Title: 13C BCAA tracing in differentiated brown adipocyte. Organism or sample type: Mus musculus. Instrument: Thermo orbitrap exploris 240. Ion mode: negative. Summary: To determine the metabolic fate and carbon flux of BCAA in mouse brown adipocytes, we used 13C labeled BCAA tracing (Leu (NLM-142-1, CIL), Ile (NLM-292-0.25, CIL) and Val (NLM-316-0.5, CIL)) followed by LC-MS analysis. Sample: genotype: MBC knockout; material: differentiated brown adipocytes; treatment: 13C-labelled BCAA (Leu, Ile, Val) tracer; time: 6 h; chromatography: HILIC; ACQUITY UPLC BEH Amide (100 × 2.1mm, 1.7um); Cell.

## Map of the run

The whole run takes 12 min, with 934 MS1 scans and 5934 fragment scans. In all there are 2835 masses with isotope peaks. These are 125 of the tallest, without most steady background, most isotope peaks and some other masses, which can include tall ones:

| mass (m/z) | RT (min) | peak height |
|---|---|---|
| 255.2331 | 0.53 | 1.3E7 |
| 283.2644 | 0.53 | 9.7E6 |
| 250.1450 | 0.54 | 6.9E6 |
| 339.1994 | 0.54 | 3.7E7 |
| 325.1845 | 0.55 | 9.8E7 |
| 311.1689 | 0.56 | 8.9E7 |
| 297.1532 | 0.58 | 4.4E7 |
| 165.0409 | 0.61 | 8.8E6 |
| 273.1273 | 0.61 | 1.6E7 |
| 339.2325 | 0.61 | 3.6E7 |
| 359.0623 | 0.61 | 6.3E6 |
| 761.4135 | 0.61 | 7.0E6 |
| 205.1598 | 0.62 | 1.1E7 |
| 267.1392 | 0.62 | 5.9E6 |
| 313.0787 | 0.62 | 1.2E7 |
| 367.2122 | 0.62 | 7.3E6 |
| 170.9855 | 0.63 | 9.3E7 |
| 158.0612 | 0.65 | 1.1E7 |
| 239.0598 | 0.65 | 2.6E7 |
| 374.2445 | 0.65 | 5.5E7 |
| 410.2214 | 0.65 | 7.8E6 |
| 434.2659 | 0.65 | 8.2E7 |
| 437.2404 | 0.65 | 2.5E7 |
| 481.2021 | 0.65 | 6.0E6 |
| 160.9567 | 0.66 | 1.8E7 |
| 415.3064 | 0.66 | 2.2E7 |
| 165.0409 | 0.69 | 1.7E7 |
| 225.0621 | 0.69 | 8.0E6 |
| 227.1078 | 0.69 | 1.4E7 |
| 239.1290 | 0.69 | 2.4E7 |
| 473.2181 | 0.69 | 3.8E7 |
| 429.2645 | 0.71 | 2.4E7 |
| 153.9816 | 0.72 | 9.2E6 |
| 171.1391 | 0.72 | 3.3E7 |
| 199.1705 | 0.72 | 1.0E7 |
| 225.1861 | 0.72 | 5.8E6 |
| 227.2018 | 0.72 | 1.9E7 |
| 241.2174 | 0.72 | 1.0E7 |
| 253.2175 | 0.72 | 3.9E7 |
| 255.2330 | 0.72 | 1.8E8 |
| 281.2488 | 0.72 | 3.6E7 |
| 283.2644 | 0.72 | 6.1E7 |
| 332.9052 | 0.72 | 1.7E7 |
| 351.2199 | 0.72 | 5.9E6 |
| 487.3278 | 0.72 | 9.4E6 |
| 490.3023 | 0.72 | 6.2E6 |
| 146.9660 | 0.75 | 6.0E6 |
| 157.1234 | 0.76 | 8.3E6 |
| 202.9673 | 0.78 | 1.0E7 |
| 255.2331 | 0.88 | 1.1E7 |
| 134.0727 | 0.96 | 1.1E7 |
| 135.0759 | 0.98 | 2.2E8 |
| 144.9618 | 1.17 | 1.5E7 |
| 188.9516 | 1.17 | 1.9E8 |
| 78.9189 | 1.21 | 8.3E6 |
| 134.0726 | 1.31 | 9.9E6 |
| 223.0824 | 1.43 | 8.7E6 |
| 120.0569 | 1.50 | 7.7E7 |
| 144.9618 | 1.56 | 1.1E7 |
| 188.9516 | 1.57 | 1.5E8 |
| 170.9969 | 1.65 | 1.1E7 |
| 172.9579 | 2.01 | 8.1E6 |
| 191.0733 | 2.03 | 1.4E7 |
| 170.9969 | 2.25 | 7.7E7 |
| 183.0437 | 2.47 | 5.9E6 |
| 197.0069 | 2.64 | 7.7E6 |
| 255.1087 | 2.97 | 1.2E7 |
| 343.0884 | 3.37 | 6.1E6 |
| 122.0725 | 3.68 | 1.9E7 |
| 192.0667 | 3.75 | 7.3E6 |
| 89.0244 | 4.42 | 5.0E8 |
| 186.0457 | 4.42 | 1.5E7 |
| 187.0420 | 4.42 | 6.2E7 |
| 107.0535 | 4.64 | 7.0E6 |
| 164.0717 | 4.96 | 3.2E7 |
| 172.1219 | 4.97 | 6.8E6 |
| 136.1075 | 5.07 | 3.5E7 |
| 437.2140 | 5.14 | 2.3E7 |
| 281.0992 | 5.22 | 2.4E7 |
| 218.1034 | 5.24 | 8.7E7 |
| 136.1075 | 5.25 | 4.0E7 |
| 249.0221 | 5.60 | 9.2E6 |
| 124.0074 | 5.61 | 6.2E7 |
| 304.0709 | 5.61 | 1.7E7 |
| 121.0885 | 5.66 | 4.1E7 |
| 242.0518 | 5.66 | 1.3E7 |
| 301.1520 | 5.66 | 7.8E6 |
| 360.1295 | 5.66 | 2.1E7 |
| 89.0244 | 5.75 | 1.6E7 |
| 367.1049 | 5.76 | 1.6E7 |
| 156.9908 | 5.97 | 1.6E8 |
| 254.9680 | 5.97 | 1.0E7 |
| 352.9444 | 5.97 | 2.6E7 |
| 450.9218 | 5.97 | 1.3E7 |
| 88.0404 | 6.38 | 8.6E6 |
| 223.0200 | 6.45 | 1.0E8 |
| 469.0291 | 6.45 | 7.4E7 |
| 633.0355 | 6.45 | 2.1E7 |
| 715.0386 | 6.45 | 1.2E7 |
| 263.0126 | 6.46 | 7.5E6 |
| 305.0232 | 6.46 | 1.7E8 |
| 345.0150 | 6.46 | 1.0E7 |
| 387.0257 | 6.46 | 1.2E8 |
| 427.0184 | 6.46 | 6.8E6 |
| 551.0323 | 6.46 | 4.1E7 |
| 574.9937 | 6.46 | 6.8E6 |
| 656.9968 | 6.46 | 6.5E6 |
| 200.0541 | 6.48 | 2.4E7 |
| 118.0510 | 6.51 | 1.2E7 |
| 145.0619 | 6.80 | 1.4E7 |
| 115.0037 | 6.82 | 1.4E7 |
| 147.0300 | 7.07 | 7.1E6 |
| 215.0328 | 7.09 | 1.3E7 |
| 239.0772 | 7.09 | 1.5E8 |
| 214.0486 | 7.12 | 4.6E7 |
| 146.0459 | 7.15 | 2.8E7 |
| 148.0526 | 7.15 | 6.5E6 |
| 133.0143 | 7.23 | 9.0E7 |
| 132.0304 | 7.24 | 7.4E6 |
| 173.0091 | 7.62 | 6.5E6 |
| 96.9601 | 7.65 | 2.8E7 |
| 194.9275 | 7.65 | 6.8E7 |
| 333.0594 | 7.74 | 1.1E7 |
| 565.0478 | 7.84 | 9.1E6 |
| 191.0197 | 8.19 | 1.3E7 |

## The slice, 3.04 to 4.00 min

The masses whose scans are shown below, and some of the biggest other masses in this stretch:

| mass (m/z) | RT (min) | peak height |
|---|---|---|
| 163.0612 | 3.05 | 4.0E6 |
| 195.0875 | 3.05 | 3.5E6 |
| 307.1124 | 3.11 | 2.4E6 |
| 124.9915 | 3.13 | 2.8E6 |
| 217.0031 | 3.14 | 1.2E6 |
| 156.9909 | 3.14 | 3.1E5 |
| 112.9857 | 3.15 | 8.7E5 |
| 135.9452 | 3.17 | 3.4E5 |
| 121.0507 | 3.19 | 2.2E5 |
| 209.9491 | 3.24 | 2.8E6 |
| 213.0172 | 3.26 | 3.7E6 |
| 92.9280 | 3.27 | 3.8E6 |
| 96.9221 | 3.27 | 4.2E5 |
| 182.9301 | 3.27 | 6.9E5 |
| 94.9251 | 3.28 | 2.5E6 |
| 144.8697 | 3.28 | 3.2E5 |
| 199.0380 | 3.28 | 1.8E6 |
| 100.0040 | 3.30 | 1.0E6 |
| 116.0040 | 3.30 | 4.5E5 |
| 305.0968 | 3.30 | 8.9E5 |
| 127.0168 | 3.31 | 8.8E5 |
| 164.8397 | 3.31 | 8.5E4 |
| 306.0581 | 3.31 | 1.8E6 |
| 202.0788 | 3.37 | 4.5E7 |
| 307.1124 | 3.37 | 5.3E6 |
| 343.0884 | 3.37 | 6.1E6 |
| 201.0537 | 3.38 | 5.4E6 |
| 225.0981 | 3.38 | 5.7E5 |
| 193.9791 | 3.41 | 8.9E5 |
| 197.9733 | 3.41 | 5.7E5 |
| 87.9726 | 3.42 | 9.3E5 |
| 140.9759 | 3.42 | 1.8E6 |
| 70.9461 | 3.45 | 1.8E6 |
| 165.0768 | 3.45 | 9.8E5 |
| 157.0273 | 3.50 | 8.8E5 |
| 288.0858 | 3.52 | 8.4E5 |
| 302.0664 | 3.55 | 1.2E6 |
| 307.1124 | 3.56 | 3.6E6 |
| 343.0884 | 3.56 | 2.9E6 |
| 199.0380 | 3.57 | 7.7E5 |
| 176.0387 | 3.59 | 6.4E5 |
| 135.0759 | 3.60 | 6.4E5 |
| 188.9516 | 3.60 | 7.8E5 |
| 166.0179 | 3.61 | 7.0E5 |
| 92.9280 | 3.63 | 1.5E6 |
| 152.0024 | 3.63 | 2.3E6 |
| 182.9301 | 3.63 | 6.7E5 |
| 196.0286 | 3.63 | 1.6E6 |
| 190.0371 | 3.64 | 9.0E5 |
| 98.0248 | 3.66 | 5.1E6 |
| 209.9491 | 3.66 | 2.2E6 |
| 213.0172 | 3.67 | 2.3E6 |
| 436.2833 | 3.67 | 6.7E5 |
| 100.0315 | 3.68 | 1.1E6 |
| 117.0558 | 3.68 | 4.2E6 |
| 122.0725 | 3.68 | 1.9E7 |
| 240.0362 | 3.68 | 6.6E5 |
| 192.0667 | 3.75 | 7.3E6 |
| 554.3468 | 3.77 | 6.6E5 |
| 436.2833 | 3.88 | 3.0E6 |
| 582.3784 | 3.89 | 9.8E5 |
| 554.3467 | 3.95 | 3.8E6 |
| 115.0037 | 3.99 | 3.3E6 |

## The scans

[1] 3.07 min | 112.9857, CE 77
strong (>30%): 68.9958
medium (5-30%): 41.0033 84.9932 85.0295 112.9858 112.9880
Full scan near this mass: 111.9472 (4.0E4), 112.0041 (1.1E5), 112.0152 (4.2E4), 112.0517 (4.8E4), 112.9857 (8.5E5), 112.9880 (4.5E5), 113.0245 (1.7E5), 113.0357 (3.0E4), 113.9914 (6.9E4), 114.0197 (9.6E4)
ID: Likely Trifluoroacetic acid, O=C(O)C(F)(F)F (C2HF3O2, [M-H]-). Estimated probability 0.80. Class: Carboxylic acids and derivatives.
Peak assignments: m/z 112.9858 precursor; m/z 68.9958 CF3- (loss of CO2)
Structure candidates for C2HF3O2 [M-H]-, most likely first: 80% Trifluoroacetic acid, O=C(O)C(F)(F)F; 20% something else

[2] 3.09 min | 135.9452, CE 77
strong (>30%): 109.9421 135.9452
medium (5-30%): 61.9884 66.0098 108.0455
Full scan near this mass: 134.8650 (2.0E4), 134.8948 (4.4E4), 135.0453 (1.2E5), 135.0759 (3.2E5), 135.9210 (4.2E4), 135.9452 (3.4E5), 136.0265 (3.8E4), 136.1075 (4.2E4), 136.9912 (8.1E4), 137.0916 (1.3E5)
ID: Reads as inorganic or metal-containing ion. Estimated probability 0.80.

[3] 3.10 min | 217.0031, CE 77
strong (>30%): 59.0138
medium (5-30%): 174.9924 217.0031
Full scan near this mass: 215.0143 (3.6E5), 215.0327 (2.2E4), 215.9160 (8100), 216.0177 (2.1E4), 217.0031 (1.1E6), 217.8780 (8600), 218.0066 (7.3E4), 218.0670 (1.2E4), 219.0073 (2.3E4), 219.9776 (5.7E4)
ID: Mass differences fit C2H2O to 174.9924. Small ions: 59.0138 C2H3O2-. Tentative formulas, best first: C4H11O6P2- 0.15.

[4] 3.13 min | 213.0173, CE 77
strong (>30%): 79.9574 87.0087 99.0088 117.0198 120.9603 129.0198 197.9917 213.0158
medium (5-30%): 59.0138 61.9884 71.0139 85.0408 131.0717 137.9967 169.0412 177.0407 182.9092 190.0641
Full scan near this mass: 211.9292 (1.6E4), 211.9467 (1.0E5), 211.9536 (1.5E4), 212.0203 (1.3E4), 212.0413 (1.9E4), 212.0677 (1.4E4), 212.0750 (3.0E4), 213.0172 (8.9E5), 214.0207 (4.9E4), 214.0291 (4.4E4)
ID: Tentative composition C6H10ClO6-.

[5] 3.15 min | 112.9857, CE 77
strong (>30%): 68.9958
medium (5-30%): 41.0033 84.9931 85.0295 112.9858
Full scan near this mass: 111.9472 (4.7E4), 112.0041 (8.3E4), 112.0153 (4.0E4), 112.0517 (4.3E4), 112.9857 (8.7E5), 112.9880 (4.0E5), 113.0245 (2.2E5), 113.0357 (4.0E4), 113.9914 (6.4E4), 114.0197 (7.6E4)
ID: Likely Trifluoroacetic acid, O=C(O)C(F)(F)F (C2HF3O2, [M-H]-). Estimated probability 0.80. Class: Carboxylic acids and derivatives.
Peak assignments: m/z 112.9858 precursor; m/z 68.9958 CF3- (loss of CO2)
Structure candidates for C2HF3O2 [M-H]-, most likely first: 80% Trifluoroacetic acid, O=C(O)C(F)(F)F; 20% something else

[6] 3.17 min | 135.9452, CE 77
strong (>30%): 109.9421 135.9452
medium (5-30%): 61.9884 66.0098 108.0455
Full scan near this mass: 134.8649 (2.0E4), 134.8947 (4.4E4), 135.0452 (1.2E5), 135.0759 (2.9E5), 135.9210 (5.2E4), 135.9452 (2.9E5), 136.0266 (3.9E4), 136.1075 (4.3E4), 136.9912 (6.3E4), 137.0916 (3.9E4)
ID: Reads as inorganic or metal-containing ion. Estimated probability 0.80.

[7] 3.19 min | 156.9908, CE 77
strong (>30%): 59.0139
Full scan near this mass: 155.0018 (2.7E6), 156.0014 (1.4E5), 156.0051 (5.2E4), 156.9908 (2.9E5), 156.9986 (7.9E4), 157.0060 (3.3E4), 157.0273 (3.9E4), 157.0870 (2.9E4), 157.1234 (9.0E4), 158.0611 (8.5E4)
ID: Mass differences fit H3PO4 to 59.0139. Small ions: 59.0139 C2H3O2-. The spectrum may be mixed.

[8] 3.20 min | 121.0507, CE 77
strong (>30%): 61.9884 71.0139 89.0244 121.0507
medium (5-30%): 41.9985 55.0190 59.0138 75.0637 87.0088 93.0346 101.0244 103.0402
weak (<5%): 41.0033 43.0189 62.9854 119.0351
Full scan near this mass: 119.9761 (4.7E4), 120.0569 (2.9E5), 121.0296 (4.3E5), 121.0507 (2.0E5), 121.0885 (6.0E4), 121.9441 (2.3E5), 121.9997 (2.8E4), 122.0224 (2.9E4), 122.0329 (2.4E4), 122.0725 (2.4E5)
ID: The ion is C4H9O4-. Estimated probability 0.99. Class: Organooxygen compounds. The spectrum may be mixed.
Peak assignments: m/z 121.0507 precursor; m/z 103.0402 C4H7O3- (loss of H2O); m/z 89.0244 C3H5O3- (loss of CH4O); m/z 87.0088 C3H3O3-; m/z 71.0139 C3H3O2-; m/z 59.0138 C2H3O2- (loss of C2H6O2); m/z 55.0190 C3H3O-; m/z 43.0189 C2H3O- (loss of C2H6O3); m/z 41.0033 C2HO-

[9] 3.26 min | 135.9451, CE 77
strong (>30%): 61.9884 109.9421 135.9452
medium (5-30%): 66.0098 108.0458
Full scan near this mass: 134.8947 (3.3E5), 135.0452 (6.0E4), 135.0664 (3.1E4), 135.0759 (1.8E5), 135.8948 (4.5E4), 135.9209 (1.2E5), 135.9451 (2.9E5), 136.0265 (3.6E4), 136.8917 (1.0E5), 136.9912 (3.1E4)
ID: Reads as inorganic or metal-containing ion. Estimated probability 0.80.

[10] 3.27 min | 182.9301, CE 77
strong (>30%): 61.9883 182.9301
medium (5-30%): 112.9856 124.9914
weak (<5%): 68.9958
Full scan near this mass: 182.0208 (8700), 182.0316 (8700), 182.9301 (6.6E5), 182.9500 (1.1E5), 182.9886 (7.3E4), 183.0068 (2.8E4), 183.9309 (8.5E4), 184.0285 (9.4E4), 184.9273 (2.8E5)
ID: Reads as inorganic or metal-containing ion. A better scan would help confirm this. Estimated probability 0.78.

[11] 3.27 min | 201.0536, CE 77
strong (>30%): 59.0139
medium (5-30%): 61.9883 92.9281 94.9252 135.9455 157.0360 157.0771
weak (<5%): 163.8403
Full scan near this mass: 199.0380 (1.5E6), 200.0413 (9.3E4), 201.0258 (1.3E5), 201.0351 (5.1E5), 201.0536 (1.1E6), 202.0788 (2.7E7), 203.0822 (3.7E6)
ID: Tentative composition C6H14ClO5-. Another ion of the same compound would help confirm this. Estimated probability 0.51.
Peak assignments: m/z 59.0139 C2H3O2-

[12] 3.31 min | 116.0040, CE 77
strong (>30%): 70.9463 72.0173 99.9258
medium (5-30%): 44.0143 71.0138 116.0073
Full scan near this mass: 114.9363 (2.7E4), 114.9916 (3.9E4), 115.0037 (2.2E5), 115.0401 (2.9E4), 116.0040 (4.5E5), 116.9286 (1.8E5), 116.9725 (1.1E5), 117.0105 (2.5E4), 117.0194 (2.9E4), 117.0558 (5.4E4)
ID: Mass differences fit C2H7N to 70.9463.

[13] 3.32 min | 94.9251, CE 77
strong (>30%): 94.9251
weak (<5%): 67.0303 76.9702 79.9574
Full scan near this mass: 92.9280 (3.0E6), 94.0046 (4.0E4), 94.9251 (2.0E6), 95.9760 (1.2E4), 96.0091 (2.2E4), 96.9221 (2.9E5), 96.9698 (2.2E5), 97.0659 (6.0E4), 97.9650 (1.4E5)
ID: Reads as inorganic or metal-containing ion. A better scan would help confirm this. Estimated probability 0.78.

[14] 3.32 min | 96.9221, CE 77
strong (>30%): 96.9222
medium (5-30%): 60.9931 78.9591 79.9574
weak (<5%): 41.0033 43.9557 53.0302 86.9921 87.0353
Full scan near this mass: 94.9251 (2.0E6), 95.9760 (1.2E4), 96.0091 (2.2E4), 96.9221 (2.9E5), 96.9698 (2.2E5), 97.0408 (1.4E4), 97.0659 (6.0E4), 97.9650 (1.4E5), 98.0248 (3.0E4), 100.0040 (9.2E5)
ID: Reads as inorganic or metal-containing ion. Estimated probability 0.80. The spectrum may be mixed.

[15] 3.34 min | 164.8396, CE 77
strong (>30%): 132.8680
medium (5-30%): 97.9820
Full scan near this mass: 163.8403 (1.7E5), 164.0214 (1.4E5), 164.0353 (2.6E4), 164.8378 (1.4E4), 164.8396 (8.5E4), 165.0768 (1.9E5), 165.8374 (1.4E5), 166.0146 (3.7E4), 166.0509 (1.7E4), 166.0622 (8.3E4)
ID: Reads as inorganic or metal-containing ion. Estimated probability 0.80. The spectrum may be mixed.

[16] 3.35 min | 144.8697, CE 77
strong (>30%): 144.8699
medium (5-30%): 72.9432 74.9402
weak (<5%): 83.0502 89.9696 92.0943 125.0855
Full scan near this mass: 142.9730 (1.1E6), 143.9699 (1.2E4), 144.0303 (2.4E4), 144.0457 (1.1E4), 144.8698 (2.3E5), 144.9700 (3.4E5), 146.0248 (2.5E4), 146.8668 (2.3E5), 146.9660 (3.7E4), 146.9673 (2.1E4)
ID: Reads as inorganic or metal-containing ion. Estimated probability 0.65. The spectrum may be mixed.

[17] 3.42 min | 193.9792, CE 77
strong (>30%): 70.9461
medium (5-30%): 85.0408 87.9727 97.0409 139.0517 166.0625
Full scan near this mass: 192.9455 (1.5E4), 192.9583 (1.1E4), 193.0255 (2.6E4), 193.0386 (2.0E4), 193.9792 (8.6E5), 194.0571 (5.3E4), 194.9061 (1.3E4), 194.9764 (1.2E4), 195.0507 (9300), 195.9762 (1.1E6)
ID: No confident match or formula.

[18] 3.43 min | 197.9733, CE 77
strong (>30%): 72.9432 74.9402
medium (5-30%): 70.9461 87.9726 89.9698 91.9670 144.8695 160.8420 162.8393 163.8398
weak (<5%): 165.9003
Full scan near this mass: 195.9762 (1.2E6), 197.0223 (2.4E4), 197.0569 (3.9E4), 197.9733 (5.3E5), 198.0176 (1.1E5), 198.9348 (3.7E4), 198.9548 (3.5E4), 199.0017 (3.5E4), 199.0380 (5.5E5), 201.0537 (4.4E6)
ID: Reads as inorganic or metal-containing ion. Estimated probability 0.80.

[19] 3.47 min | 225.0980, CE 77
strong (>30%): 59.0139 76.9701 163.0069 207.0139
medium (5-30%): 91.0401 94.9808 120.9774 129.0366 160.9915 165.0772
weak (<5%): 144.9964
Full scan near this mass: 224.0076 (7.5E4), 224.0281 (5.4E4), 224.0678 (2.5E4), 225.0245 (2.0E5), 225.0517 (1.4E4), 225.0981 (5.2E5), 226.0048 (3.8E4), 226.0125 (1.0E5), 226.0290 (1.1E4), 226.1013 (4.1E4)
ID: Likely formula C6H14O5 ([M+CH3COO]-, ion C8H17O7-). Much of the strong signal is not assigned to this ion.

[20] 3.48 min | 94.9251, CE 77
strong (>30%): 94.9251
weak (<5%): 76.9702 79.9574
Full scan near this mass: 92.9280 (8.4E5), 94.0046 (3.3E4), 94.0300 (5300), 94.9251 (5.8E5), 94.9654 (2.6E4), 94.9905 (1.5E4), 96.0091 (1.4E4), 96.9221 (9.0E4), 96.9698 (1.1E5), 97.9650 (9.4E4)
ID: Reads as inorganic or metal-containing ion. A better scan would help confirm this. Estimated probability 0.78.

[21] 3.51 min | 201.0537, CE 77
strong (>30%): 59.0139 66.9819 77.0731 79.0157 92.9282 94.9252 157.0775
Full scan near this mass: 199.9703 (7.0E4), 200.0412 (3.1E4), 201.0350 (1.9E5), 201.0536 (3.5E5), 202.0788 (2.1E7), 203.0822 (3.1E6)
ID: Elutes with scan 19, and the two masses fit one molecule, C6H14O5, as [M+CH3COO]- there and [M+Cl]- here. The ion is then C6H14ClO5-.

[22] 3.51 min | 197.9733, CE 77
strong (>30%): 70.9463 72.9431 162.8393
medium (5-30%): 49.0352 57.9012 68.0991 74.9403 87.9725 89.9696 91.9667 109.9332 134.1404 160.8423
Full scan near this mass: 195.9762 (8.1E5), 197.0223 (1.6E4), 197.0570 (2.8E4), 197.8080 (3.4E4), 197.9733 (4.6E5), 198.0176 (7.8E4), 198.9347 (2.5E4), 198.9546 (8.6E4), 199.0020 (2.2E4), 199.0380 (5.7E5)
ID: Reads as inorganic or metal-containing ion. Estimated probability 0.80.

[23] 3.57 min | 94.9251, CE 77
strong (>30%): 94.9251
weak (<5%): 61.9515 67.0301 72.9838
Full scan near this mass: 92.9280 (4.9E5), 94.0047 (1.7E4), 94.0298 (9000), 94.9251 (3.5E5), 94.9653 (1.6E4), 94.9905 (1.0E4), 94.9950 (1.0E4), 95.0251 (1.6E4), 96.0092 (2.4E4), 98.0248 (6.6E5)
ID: Reads as inorganic or metal-containing ion. A better scan would help confirm this. Estimated probability 0.78.

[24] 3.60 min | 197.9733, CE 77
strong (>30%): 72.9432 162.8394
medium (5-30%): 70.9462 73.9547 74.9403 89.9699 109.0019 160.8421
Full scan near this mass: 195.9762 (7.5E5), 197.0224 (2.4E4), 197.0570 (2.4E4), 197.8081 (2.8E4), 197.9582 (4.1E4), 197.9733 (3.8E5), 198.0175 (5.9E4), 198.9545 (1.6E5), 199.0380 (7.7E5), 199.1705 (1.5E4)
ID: Reads as inorganic or metal-containing ion. Estimated probability 0.80.

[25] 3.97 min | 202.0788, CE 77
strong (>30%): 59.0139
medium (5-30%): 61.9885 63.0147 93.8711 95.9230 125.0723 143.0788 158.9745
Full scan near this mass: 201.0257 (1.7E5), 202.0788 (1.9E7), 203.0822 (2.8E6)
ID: Small ions: 125.0723 C6H9N2O-.

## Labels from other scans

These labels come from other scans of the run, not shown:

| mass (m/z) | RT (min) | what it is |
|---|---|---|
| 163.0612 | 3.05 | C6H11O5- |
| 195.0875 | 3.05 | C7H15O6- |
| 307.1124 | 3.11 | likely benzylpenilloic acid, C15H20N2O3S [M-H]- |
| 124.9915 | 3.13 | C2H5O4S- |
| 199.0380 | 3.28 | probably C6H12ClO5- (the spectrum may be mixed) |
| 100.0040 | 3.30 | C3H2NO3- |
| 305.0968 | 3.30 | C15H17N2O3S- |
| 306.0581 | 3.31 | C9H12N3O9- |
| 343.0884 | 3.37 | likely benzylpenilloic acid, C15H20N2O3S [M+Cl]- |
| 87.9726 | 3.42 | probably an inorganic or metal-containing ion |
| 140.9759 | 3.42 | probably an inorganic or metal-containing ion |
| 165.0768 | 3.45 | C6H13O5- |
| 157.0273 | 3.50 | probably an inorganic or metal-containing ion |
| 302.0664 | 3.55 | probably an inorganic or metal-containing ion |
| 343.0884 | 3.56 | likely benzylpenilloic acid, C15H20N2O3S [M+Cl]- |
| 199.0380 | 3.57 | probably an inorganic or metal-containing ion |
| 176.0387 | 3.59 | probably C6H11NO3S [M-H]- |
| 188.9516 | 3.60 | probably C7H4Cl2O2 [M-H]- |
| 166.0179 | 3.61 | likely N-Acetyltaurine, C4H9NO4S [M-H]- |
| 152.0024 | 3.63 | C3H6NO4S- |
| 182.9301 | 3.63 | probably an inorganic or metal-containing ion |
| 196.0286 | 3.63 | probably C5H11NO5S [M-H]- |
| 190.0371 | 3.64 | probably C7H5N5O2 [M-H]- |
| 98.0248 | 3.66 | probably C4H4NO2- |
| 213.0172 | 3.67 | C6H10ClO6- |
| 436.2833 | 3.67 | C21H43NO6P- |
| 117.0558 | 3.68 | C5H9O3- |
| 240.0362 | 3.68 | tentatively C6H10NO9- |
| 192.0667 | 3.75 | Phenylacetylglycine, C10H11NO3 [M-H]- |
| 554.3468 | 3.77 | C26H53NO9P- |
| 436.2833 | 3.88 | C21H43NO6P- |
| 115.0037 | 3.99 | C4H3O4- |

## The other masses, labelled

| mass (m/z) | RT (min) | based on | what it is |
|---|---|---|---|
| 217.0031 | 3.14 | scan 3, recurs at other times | unassigned (perhaps background, or a peak's tail) |
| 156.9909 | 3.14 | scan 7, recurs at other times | unassigned (perhaps background, or a peak's tail) |
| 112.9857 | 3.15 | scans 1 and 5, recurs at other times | likely Trifluoroacetic acid, C2HF3O2 [M-H]-, usually a lab contaminant (perhaps background, or a peak's tail) |
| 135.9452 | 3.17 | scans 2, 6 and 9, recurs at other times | probably an inorganic or metal-containing ion (perhaps background, or a peak's tail) |
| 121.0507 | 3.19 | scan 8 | C4H9O4- (the spectrum may be mixed) |
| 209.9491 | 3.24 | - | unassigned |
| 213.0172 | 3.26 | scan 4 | tentatively C6H10ClO6- |
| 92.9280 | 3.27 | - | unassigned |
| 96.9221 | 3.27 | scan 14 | probably an inorganic or metal-containing ion |
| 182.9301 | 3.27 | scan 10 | probably an inorganic or metal-containing ion |
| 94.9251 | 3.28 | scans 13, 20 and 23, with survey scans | probably an isotope peak of 92.9280 |
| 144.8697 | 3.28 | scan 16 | probably an inorganic or metal-containing ion |
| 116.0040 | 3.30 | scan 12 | unassigned |
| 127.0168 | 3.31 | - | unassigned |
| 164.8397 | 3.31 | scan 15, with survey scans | probably an isotope peak of 162.8425 |
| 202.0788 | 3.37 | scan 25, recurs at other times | unassigned (perhaps background, or a peak's tail) |
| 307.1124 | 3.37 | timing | probably [M-H]- of the molecule that gives 343.0884 (likely benzylpenilloic acid) |
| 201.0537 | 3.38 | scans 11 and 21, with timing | probably [M+Cl]- of the molecule that gives 225.0981 (C6H14O5) |
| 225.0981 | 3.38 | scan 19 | probably C6H14O5 [M+CH3COO]- (the spectrum may be mixed) |
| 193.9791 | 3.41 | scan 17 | unassigned |
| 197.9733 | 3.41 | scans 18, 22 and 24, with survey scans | probably an isotope peak of 195.9762 |
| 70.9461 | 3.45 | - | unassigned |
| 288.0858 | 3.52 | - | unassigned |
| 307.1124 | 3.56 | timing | probably [M-H]- of the molecule that gives 343.0884 (likely benzylpenilloic acid) |
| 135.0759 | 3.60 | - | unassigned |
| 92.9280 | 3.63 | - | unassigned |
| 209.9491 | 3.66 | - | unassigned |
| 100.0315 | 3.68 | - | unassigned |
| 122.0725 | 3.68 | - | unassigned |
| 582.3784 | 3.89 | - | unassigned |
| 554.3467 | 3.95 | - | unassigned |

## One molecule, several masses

- At 3.37 min, 2 masses probably come from one molecule, likely benzylpenilloic acid (C15H20N2O3S): 343.0884 [M+Cl]- and 307.1124 [M-H]-.
- At 3.38 min, 2 masses probably come from one molecule, C6H14O5: 225.0981 [M+CH3COO]- and 201.0537 [M+Cl]-.
- At 3.56 min, 2 masses probably come from one molecule, likely benzylpenilloic acid (C15H20N2O3S): 343.0884 [M+Cl]- and 307.1124 [M-H]-.